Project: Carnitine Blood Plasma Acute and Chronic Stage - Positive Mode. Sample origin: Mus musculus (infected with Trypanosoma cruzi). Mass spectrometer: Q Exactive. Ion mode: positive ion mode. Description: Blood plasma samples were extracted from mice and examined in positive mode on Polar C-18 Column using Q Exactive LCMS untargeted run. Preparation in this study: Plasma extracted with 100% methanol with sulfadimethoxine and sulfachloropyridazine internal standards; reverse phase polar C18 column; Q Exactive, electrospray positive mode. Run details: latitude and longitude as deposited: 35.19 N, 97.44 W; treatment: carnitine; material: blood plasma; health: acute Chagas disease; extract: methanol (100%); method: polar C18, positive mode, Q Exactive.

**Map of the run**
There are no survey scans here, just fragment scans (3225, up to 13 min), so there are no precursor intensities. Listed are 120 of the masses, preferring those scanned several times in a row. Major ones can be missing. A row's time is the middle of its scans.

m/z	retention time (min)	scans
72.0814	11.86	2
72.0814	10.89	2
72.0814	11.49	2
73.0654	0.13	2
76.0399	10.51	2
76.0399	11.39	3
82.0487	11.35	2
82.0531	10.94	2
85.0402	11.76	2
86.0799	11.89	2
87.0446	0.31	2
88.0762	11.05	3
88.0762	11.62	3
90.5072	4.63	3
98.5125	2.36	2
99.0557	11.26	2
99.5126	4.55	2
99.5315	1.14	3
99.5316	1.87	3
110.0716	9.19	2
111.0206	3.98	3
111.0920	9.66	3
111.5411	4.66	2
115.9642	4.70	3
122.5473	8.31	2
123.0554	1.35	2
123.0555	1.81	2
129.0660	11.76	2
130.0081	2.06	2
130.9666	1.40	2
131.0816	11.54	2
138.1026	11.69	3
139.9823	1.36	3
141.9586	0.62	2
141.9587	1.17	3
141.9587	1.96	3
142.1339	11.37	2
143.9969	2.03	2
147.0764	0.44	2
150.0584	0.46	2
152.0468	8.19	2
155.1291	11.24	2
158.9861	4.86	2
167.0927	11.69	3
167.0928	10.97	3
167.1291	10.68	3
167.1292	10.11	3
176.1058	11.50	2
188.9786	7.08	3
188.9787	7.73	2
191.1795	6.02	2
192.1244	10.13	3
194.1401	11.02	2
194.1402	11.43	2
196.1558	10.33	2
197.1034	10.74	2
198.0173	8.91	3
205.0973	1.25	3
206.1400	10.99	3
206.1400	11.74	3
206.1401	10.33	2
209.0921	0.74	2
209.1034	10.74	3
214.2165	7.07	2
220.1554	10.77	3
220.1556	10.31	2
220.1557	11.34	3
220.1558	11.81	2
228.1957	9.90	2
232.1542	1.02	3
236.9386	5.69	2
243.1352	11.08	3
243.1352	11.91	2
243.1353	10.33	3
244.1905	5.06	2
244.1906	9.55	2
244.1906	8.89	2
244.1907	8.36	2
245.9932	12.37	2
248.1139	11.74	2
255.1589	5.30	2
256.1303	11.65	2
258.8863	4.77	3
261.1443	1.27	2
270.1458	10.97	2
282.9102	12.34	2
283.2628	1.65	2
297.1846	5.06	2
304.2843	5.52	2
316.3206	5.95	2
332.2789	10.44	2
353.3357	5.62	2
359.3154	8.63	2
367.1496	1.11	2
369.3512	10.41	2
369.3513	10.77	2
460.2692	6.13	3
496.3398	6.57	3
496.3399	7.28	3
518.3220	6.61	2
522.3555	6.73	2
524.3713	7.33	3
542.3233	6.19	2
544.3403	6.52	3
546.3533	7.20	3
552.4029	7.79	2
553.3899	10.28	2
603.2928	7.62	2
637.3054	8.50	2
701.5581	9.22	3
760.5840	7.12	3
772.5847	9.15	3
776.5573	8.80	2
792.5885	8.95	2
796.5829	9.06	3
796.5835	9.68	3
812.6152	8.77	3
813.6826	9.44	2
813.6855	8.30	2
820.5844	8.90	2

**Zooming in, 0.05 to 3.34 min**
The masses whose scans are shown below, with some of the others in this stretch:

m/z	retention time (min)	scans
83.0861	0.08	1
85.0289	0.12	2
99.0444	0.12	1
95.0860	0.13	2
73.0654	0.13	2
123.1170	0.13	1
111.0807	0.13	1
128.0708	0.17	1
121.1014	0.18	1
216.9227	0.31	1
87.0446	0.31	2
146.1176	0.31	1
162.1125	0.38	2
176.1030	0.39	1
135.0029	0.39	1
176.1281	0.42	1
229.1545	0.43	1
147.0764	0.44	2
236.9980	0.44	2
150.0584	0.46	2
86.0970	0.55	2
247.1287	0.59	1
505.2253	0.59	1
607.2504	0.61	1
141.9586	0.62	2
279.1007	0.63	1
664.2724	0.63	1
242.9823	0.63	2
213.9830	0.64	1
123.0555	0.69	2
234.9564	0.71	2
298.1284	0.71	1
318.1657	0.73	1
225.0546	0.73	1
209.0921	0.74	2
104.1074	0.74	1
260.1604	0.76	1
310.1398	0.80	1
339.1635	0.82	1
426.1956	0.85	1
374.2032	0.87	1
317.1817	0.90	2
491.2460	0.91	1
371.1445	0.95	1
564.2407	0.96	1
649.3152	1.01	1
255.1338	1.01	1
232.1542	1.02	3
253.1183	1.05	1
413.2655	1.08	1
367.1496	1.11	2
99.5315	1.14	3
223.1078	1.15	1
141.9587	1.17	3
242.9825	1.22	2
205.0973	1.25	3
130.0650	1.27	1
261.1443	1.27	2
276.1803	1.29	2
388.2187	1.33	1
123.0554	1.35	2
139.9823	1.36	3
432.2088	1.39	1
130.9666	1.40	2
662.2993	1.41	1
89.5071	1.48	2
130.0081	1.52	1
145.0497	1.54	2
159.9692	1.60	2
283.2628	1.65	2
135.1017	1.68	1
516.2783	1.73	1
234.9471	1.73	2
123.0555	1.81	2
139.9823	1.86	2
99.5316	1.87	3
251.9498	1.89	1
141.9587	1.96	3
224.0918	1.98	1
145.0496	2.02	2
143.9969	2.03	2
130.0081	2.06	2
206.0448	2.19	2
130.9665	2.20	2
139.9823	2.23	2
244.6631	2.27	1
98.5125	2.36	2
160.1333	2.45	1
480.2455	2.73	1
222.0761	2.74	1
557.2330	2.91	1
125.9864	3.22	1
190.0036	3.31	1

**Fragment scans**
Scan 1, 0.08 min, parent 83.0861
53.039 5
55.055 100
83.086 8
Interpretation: Ion formula C6H11+; adduct and structure open.
Peak formulas, by exact mass:
  53.039 C4H5+ (C2H6 lost)
  55.055 C4H7+ (C2H4 lost)
  83.086 precursor

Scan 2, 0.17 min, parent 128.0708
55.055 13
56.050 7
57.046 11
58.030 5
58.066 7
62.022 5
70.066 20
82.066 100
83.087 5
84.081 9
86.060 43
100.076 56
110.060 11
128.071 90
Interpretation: Level 3: related to the [M+H]+ ion of 4-Hydroxy-2,5-Dimethylfuran-3(2h)-One, CC1=C(O)C(=O)C(C)O1, with +HN -O (-0.9840 Da). 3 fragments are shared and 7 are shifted. So [M+H]+ of C6H9NO2. The link is tentative.
Peak formulas, by exact mass:
  55.055 C4H7+ (C2H3NO2 lost)
  56.050 C3H6N+ (C3H4O2 lost)
  58.066 C3H8N+ (C3H2O2 lost)
  70.066 C4H8N+ (C2H2O2 lost)
  82.066 C5H8N+ (CH2O2 lost)
  84.081 C5H10N+ (CO2 lost)
  86.060 C4H8NO+ (C2H2O lost)
  100.076 C5H10NO+ (CO lost)
  110.060 C6H8NO+ (H2O lost)
  128.071 precursor

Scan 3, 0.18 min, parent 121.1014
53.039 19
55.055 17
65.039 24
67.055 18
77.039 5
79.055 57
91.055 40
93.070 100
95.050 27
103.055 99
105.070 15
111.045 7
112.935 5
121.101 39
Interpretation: Ion formula C9H13+; adduct and structure open.
Chance of each structure for C9H14O [M+H-H2O]+:
  0.12 2-methylocta-3,5,7-trien-2-ol, C=CC=CC=CC(C)(C)O
  0.09 nona-3,5,7-trien-2-ol, CC=CC=CC=CC(C)O
  0.04 2,6-dimethylhept-5-en-3-yn-2-ol, CC(C)=CC#CC(C)(C)O
  0.75 none of these
Peak formulas, by exact mass:
  53.039 C4H5+ (C5H8 lost)
  55.055 C4H7+ (C5H6 lost)
  65.039 C5H5+ (C4H8 lost)
  67.055 C5H7+ (C4H6 lost)
  77.039 C6H5+ (C3H8 lost)
  79.055 C6H7+ (C3H6 lost)
  91.055 C7H7+ (C2H6 lost)
  93.070 C7H9+ (C2H4 lost)
  105.070 C8H9+ (CH4 lost)
  121.101 precursor

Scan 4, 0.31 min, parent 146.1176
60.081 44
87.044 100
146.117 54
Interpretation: Ion formula C7H16NO2+; adduct and structure open.
Chance of each structure for C7H16NO2 [M]+:
  0.41 Deoxycarnitine, C[N+](C)(C)CCCC(=O)O
  0.32 Acetylcholine, CC(=O)OCC[N+](C)(C)C
  0.27 none of these
Peak formulas, by exact mass:
  60.081 C3H10N+ (C4H6O2 lost)
  87.044 C4H7O2+ (C3H9N lost)
  146.117 precursor

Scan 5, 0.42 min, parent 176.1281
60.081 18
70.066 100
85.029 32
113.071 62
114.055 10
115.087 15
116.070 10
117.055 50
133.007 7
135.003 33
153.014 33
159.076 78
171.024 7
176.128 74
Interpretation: Ion formula C8H18NO3+; adduct and structure open.

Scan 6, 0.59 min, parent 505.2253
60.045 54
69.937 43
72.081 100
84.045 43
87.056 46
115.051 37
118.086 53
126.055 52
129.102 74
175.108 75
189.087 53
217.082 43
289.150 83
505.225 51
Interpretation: Likely formula C19H32N6O10 ([M+H]+, ion C19H33N6O10+).
Chance of each structure for C19H32N6O10 [M+H]+:
  0.19 CC(C)C(NC(=O)CNC(=O)CNC(=O)CNC(=O)C(CCC(=O)O)NC(=O)C(N)CO)C(=O)O (in silico)
  0.81 none of these
Peak formulas, by exact mass:
  60.045 C2H6NO+
  72.081 C4H10N+
  84.045 C4H6NO+
  87.056 C3H7N2O+
  115.051 C4H7N2O2+
  118.086 C5H12NO2+
  126.055 C6H8NO2+
  129.102 C6H13N2O+
  175.108 C7H15N2O3+
  189.087 C7H13N2O4+
  217.082 C8H13N2O5+
  289.150 C11H21N4O5+
  505.225 precursor

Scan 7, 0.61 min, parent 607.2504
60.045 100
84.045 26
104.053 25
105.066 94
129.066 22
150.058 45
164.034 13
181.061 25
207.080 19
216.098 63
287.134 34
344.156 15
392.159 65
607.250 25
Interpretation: Low-mass fragments fit 129.066 C5H9N2O2+, 105.066 C3H9N2O2+, 84.045 C4H6NO+, 60.045 C2H6NO+. Often a marker: 84.045 (glutamate or glutamine fragment); isomers are possible.

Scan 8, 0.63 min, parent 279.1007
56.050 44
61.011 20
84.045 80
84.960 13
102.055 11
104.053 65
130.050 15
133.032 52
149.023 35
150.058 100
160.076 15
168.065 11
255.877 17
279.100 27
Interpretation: Level 3: C10H18N2O5S | [M+H]+ | gamma-Glutamylmethionine or isomer | CSCCC(NC(=O)CCC(N)C(=O)O)C(=O)O.
Peak formulas, by exact mass:
  56.050 C3H6N+
  61.011 C2H5S+
  84.045 C4H6NO+
  102.055 C4H8NO2+
  104.053 C4H10NS+
  130.050 C5H8NO3+
  133.032 C5H9O2S+
  150.058 C5H12NO2S+
  168.065 C8H10NO3+
  279.100 precursor

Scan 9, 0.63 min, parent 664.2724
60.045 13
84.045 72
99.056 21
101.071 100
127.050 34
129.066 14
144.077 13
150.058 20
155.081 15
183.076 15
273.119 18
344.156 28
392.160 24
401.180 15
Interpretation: Low-mass fragments fit 144.077 C5H10N3O2+, 129.066 C5H9N2O2+, 127.050 C5H7N2O2+, 101.071 C4H9N2O+, 99.056 C4H7N2O+, 84.045 C4H6NO+, 60.045 C2H6NO+. Often a marker: 84.045 (glutamate or glutamine fragment); isomers are possible.

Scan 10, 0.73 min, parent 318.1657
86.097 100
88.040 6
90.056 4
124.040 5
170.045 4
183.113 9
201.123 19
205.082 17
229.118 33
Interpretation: Likely formula C13H23N3O6 ([M+H]+, ion C13H24N3O6+).
Chance of each structure for C13H23N3O6 [M+H]+:
  0.43 Ile-Asp-Ala, CCC(C)C(N)C(=O)NC(CC(=O)O)C(=O)NC(C)C(=O)O
  0.09 Leu-Asp-Ala, CC(C)CC(N)C(=O)NC(CC(=O)O)C(=O)NC(C)C(=O)O
  0.48 none of these
Peak formulas, by exact mass:
  86.097 C5H12N+
  88.040 C3H6NO2+
  90.056 C3H8NO2+
  124.040 C6H6NO2+
  170.045 C7H8NO4+
  183.113 C9H15N2O2+
  201.123 C9H17N2O3+
  205.082 C7H13N2O5+
  229.118 C10H17N2O4+ (C3H7NO2 lost)

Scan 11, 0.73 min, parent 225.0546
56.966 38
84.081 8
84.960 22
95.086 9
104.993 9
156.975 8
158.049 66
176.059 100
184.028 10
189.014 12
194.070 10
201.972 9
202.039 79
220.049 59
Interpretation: Low-mass fragments fit 84.081 C5H10N+.

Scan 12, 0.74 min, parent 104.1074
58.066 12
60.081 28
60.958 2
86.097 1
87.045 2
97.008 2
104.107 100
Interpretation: Best structure, with high confidence: Choline, C[N+](C)(C)CCO (C5H14NO, [M]+).
Chance of each structure for C5H14NO [M]+:
  0.96 Choline, C[N+](C)(C)CCO
  0.04 none of these
Peak formulas, by exact mass:
  58.066 C3H8N+ dimethyliminium
  60.081 C3H10N+ protonated trimethylamine
  104.107 precursor

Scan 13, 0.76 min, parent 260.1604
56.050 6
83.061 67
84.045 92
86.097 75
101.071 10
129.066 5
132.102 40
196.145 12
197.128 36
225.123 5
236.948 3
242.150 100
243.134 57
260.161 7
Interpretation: Likely formula C11H21N3O4 ([M+H]+, ion C11H22N3O4+).
Chance of each structure for C11H21N3O4 [M+H]+:
  0.10 Gln-Ile, CCC(C)C(NC(=O)C(N)CCC(N)=O)C(=O)O
  0.06 Gln-Leu, CC(C)CC(NC(=O)C(N)CCC(N)=O)C(=O)O
  0.84 none of these
Peak formulas, by exact mass:
  56.050 C3H6N+
  83.061 C4H7N2+
  84.045 C4H6NO+
  86.097 C5H12N+
  101.071 C4H9N2O+
  129.066 C5H9N2O2+
  132.102 C6H14NO2+
  196.145 C10H18N3O+ (CH2O2 + H2O lost)
  197.128 C10H17N2O2+ (CH5NO2 lost)
  225.123 C11H17N2O3+ (H2O + NH3 lost)
  242.150 C11H20N3O3+ (H2O lost)
  243.134 C11H19N2O4+ (NH3 lost)
  260.161 precursor

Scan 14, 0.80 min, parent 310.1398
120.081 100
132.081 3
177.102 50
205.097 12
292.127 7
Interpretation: Likely formula C14H19N3O5 ([M+H]+, ion C14H20N3O5+).
Peak formulas, by exact mass:
  120.081 C8H10N+
  177.102 C10H13N2O+
  205.097 C11H13N2O2+

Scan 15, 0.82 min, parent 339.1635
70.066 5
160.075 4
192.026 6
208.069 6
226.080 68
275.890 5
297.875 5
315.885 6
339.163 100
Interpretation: Likely formula C13H24N4O5 ([M+Na]+, ion C13H24N4NaO5+). Class: Carboxylic acids and derivatives. This ion alone may not settle the call.
Peak formulas, by exact mass:
  70.066 C4H8N+
  160.075 C10H10NO+
  192.026 C7H7NNaO4+
  208.069 C7H11N3NaO3+
  226.080 C7H13N3NaO4+
  339.163 precursor

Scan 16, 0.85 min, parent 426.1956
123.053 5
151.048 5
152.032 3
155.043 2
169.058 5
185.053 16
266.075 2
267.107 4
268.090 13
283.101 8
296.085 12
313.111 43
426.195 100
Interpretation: Likely formula C16H29N5O7 ([M+Na]+, ion C16H29N5NaO7+). This ion alone may not settle the call.
Peak formulas, by exact mass:
  123.053 C4H8N2NaO+
  151.048 C5H8N2NaO2+
  152.032 C5H7NNaO3+
  169.058 C5H10N2NaO3+
  185.053 C5H10N2NaO4+
  267.107 C9H16N4NaO4+
  283.101 C9H16N4NaO5+
  296.085 C10H15N3NaO6+
  313.111 C10H18N4NaO6+
  426.195 precursor

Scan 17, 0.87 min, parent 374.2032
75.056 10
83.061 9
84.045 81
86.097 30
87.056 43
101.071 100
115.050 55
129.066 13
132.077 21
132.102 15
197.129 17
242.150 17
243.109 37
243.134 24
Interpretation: Likely formula C15H27N5O6 ([M+H]+, ion C15H28N5O6+).
Peak formulas, by exact mass:
  75.056 C2H7N2O+
  83.061 C4H7N2+
  84.045 C4H6NO+
  86.097 C5H12N+
  87.056 C3H7N2O+
  101.071 C4H9N2O+
  115.050 C4H7N2O2+
  129.066 C5H9N2O2+
  132.077 C4H10N3O2+
  132.102 C6H14NO2+
  197.129 C10H17N2O2+
  242.150 C11H20N3O3+
  243.109 C9H15N4O4+
  243.134 C11H19N2O4+

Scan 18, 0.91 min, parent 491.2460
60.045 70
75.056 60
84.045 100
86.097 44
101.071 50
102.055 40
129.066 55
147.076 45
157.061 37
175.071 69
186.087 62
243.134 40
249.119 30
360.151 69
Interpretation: Likely formula C19H34N6O9 ([M+H]+, ion C19H35N6O9+). Class: Polypeptides.
Chance of each structure for C19H34N6O9 [M+H]+:
  0.22 CC(C)CC(NC(=O)C(CCC(N)=O)NC(=O)CNC(=O)C(CO)NC(=O)C(N)CO)C(=O)O (in silico)
  0.78 none of these
Peak formulas, by exact mass:
  60.045 C2H6NO+
  75.056 C2H7N2O+
  84.045 C4H6NO+
  86.097 C5H12N+
  101.071 C4H9N2O+
  102.055 C4H8NO2+
  129.066 C5H9N2O2+
  147.076 C5H11N2O3+
  157.061 C6H9N2O3+
  175.071 C6H11N2O4+
  186.087 C7H12N3O3+
  243.134 C11H19N2O4+
  249.119 C8H17N4O5+
  360.151 C13H22N5O7+

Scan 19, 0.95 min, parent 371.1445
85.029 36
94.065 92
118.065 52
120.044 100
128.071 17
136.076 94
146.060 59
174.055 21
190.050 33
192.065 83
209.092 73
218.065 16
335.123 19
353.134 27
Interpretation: Likely formula C16H22N2O8 ([M+H]+, ion C16H23N2O8+).
Chance of each structure for C16H22N2O8 [M+H]+:
  0.19 NC(CC(=O)c1ccccc1NC1OC(CO)C(O)C(O)C1O)C(=O)O
  0.09 Nc1ccccc1C(=O)CC(NC1OC(CO)C(O)C(O)C1O)C(=O)O (in silico)
  0.03 Nc1ccccc1C(=O)CC(NCC(=O)C(O)C(O)C(O)CO)C(=O)O (in silico)
  0.69 none of these
Peak formulas, by exact mass:
  85.029 C4H5O2+
  94.065 C6H8N+
  118.065 C8H8N+
  120.044 C7H6NO+
  128.071 C6H10NO2+
  136.076 C8H10NO+
  146.060 C9H8NO+
  174.055 C10H8NO2+
  190.050 C10H8NO3+
  192.065 C10H10NO3+
  209.092 C10H13N2O3+
  218.065 C8H12NO6+
  353.134 C16H21N2O7+ (H2O lost)

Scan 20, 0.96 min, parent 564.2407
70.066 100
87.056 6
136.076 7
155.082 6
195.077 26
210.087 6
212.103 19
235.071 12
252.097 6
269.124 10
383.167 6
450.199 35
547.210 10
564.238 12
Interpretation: Likely formula C24H33N7O9 ([M+H]+, ion C24H34N7O9+).
Chance of each structure for C24H33N7O9 [M+H]+:
  0.21 NC(=O)CC(N)C(=O)N1CCCC1C(=O)NCC(=O)NC(CC(N)=O)C(=O)NC(Cc1ccc(O)cc1)C(=O)O (in silico)
  0.79 none of these
Peak formulas, by exact mass:
  70.066 C4H8N+
  87.056 C3H7N2O+
  136.076 C8H10NO+
  155.082 C7H11N2O2+
  195.077 C9H11N2O3+
  210.087 C9H12N3O3+
  212.103 C9H14N3O3+
  383.167 C15H23N6O6+
  450.199 C20H28N5O7+
  564.238 precursor

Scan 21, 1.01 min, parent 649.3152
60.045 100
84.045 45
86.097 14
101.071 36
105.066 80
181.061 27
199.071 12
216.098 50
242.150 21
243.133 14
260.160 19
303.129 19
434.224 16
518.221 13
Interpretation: Likely formula C25H44N8O12 ([M+H]+, ion C25H45N8O12+).
Chance of each structure for C25H44N8O12 [M+H]+:
  0.17 CC(C)CC(NC(=O)C(CCC(N)=O)NC(=O)C(CO)NC(=O)C(CO)NC(=O)C(CCC(N)=O)NC(=O)C(N)CO)C(=O)O (in silico)
  0.83 none of these
Peak formulas, by exact mass:
  60.045 C2H6NO+
  84.045 C4H6NO+
  86.097 C5H12N+
  101.071 C4H9N2O+
  105.066 C3H9N2O2+
  181.061 C8H9N2O3+
  199.071 C8H11N2O4+
  216.098 C8H14N3O4+
  242.150 C11H20N3O3+
  518.221 C19H32N7O10+

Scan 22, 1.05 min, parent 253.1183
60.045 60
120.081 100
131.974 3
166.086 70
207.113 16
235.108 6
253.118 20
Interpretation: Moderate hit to Ser-phe, NC(CO)C(=O)NC(Cc1ccccc1)C(=O)O; C12H16N2O4 as [M+H]+. The formula is firmer than the structure.
Peak formulas, by exact mass:
  60.045 C2H6NO+
  120.081 C8H10N+
  166.086 C9H12NO2+ (C3H5NO2 lost)
  207.113 C11H15N2O2+ (CH2O2 lost)
  235.108 C12H15N2O3+ (H2O lost)
  253.118 precursor

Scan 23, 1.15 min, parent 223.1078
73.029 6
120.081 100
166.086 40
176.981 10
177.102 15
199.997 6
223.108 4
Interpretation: [M+H]+ of Glycyl-L-phenylalanine (C11H14N2O3); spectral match. NCC(=O)NC(Cc1ccccc1)C(=O)O.
Peak formulas, by exact mass:
  120.081 C8H10N+ phenylalanine immonium
  166.086 C9H12NO2+ from *NC(Cc1ccccc1)C(=O)O
  177.102 C10H13N2O+ (CH2O2 lost)
  223.108 precursor

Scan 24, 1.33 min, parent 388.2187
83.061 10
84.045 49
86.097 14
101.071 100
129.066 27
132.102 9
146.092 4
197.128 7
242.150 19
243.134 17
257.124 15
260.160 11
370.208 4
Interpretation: Likely formula C16H29N5O6 ([M+H]+, ion C16H30N5O6+).
Peak formulas, by exact mass:
  83.061 C4H7N2+
  84.045 C4H6NO+
  86.097 C5H12N+
  101.071 C4H9N2O+
  129.066 C5H9N2O2+
  132.102 C6H14NO2+
  146.092 C5H12N3O2+
  197.128 C10H17N2O2+
  242.150 C11H20N3O3+
  243.134 C11H19N2O4+
  257.124 C10H17N4O4+
  260.160 C11H22N3O4+

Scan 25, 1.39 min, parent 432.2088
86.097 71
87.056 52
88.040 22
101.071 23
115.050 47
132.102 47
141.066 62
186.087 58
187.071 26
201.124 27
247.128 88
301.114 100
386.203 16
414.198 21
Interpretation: Likely formula C17H29N5O8 ([M+H]+, ion C17H30N5O8+).
Peak formulas, by exact mass:
  86.097 C5H12N+
  87.056 C3H7N2O+
  88.040 C3H6NO2+
  101.071 C4H9N2O+
  115.050 C4H7N2O2+
  132.102 C6H14NO2+
  141.066 C6H9N2O2+
  186.087 C7H12N3O3+
  187.071 C7H11N2O4+
  201.124 C9H17N2O3+
  301.114 C11H17N4O6+
  386.203 C16H28N5O6+ (CH2O2 lost)
  414.198 C17H28N5O7+ (H2O lost)

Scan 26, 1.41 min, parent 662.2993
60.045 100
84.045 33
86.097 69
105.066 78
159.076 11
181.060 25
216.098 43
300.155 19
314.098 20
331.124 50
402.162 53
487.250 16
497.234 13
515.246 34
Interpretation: Likely formula C26H43N7O13 ([M+H]+, ion C26H44N7O13+).
Peak formulas, by exact mass:
  60.045 C2H6NO+
  84.045 C4H6NO+
  86.097 C5H12N+
  105.066 C3H9N2O2+
  159.076 C6H11N2O3+
  181.060 C8H9N2O3+
  216.098 C8H14N3O4+

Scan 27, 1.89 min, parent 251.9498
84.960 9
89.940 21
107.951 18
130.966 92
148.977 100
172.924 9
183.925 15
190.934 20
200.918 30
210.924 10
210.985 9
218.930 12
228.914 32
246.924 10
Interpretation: Likely inorganic or metal-containing ion.

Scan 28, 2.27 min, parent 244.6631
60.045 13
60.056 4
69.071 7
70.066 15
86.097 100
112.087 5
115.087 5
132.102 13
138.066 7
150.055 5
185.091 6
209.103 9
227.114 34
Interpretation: Unassigned.

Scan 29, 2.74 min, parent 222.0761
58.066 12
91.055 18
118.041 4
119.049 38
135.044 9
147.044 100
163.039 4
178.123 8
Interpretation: [M+H]+ of C11H11NO4; best candidate, uncertain: 2-[[(E)-3-(4-hydroxyphenyl)prop-2-enoyl]amino]acetic acid, O=C(O)CNC(=O)C=Cc1ccc(O)cc1.
Chance of each structure for C11H11NO4 [M+H]+:
  0.68 2-[[(E)-3-(4-hydroxyphenyl)prop-2-enoyl]amino]acetic acid, O=C(O)CNC(=O)C=Cc1ccc(O)cc1
  0.32 none of these
Peak formulas, by exact mass:
  58.066 C3H8N+
  91.055 C7H7+
  119.049 C8H7O+
  135.044 C8H7O2+ (C3H5NO2 lost)
  147.044 C9H7O2+ (C2H5NO2 lost)

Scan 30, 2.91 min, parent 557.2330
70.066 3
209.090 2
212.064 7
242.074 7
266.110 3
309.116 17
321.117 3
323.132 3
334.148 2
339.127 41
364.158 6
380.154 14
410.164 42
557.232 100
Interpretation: Likely formula C24H34N6O8 ([M+Na]+, ion C24H34N6NaO8+). Class: Polypeptides. This ion alone may not settle the call.
Peak formulas, by exact mass:
  70.066 C4H8N+
  209.090 C8H14N2NaO3+
  266.110 C7H16N5O6+
  380.154 C14H23N5NaO6+
  410.164 C15H25N5NaO7+
  557.232 precursor

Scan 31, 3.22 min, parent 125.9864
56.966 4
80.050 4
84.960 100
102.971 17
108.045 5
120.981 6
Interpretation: Probably not a sample metabolite as such: calcium adduct ion, CaC3H4NO2+.

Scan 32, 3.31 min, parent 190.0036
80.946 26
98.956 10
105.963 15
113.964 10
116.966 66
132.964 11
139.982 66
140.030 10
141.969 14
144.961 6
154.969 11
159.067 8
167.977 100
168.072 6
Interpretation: Likely inorganic or metal-containing ion.

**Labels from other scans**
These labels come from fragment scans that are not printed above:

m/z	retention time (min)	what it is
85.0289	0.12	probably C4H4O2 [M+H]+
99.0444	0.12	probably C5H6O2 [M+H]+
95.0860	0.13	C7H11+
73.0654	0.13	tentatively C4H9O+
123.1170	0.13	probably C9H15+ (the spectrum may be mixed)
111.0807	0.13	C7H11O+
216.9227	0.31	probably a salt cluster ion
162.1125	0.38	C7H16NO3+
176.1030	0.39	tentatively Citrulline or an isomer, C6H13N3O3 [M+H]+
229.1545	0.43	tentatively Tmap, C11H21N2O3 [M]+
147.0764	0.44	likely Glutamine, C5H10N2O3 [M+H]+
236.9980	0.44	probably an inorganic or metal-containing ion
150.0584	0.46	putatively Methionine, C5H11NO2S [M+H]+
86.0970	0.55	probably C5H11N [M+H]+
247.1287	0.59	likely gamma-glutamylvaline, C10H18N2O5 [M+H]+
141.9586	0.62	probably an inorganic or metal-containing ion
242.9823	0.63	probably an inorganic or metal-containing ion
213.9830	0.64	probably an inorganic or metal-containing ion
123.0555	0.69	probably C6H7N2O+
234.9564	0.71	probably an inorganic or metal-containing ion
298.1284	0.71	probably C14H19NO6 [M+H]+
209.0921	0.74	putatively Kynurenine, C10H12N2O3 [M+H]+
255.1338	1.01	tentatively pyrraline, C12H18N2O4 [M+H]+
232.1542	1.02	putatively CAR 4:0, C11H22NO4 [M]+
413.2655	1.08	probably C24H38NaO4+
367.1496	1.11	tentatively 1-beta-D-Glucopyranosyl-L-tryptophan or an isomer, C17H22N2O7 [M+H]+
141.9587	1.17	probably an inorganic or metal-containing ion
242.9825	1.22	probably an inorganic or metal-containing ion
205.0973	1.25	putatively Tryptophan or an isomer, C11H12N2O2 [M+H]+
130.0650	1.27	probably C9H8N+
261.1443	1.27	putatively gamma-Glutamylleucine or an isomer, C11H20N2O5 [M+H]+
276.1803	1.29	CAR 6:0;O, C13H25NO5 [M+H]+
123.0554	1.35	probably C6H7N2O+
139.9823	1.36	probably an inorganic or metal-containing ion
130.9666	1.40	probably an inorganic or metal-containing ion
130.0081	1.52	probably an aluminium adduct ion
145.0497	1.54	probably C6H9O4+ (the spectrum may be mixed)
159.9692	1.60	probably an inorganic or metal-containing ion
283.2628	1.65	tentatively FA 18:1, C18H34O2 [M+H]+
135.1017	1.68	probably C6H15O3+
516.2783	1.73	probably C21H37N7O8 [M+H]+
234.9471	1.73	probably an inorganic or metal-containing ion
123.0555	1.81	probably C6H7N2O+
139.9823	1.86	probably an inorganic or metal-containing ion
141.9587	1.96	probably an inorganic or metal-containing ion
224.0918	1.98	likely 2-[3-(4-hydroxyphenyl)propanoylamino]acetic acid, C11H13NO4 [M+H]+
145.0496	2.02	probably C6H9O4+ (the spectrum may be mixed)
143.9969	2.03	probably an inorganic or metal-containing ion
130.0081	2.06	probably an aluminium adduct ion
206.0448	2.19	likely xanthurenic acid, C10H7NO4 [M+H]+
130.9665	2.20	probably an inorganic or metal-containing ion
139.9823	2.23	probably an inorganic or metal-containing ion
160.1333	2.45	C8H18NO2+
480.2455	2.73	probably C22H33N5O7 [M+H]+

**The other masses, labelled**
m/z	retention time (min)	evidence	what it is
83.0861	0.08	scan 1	C6H11+
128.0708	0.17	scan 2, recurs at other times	probably C6H9NO2 [M+H]+ (perhaps background, or a peak's tail)
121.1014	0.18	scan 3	C9H13+
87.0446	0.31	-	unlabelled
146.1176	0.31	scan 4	C7H16NO2+
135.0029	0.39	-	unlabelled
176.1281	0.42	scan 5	probably C8H18NO3+
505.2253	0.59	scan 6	probably C19H32N6O10 [M+H]+
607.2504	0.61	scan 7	unlabelled
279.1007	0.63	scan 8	tentatively gamma-Glutamylmethionine or an isomer, C10H18N2O5S [M+H]+
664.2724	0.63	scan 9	unlabelled
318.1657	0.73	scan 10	probably C13H23N3O6 [M+H]+
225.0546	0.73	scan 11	unlabelled
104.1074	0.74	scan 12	Choline, C5H14NO [M]+
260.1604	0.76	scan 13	probably C11H21N3O4 [M+H]+
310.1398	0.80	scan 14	probably C14H19N3O5 [M+H]+
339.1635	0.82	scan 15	probably C13H24N4O5 [M+Na]+
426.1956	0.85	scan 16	probably C16H29N5O7 [M+Na]+
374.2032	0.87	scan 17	probably C15H27N5O6 [M+H]+
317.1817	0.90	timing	probably [M+H]+ of the molecule that gives 339.1635 (C13H24N4O5)
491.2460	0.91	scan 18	probably C19H34N6O9 [M+H]+
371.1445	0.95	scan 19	probably C16H22N2O8 [M+H]+
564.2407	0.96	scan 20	probably C24H33N7O9 [M+H]+
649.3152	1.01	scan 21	probably C25H44N8O12 [M+H]+
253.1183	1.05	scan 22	tentatively Ser-phe or an isomer, C12H16N2O4 [M+H]+
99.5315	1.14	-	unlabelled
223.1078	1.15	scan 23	putatively Glycyl-L-phenylalanine, C11H14N2O3 [M+H]+
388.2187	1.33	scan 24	probably C16H29N5O6 [M+H]+
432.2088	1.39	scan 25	probably C17H29N5O8 [M+H]+
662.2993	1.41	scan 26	probably C26H43N7O13 [M+H]+
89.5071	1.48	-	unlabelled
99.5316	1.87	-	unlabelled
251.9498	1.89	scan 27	probably an inorganic or metal-containing ion
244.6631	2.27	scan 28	unlabelled
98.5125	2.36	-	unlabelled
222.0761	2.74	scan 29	tentatively 2-[[(E)-3-(4-hydroxyphenyl)prop-2-enoyl]amino]acetic acid, C11H11NO4 [M+H]+
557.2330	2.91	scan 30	probably C24H34N6O8 [M+Na]+
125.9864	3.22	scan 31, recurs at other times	probably a calcium adduct ion (perhaps background, or a peak's tail)
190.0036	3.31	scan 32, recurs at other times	probably an inorganic or metal-containing ion (perhaps background, or a peak's tail)

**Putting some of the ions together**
- At 0.82 min, 2 masses probably come from one molecule, C13H24N4O5: 339.1635 [M+Na]+ and 317.1817 [M+H]+.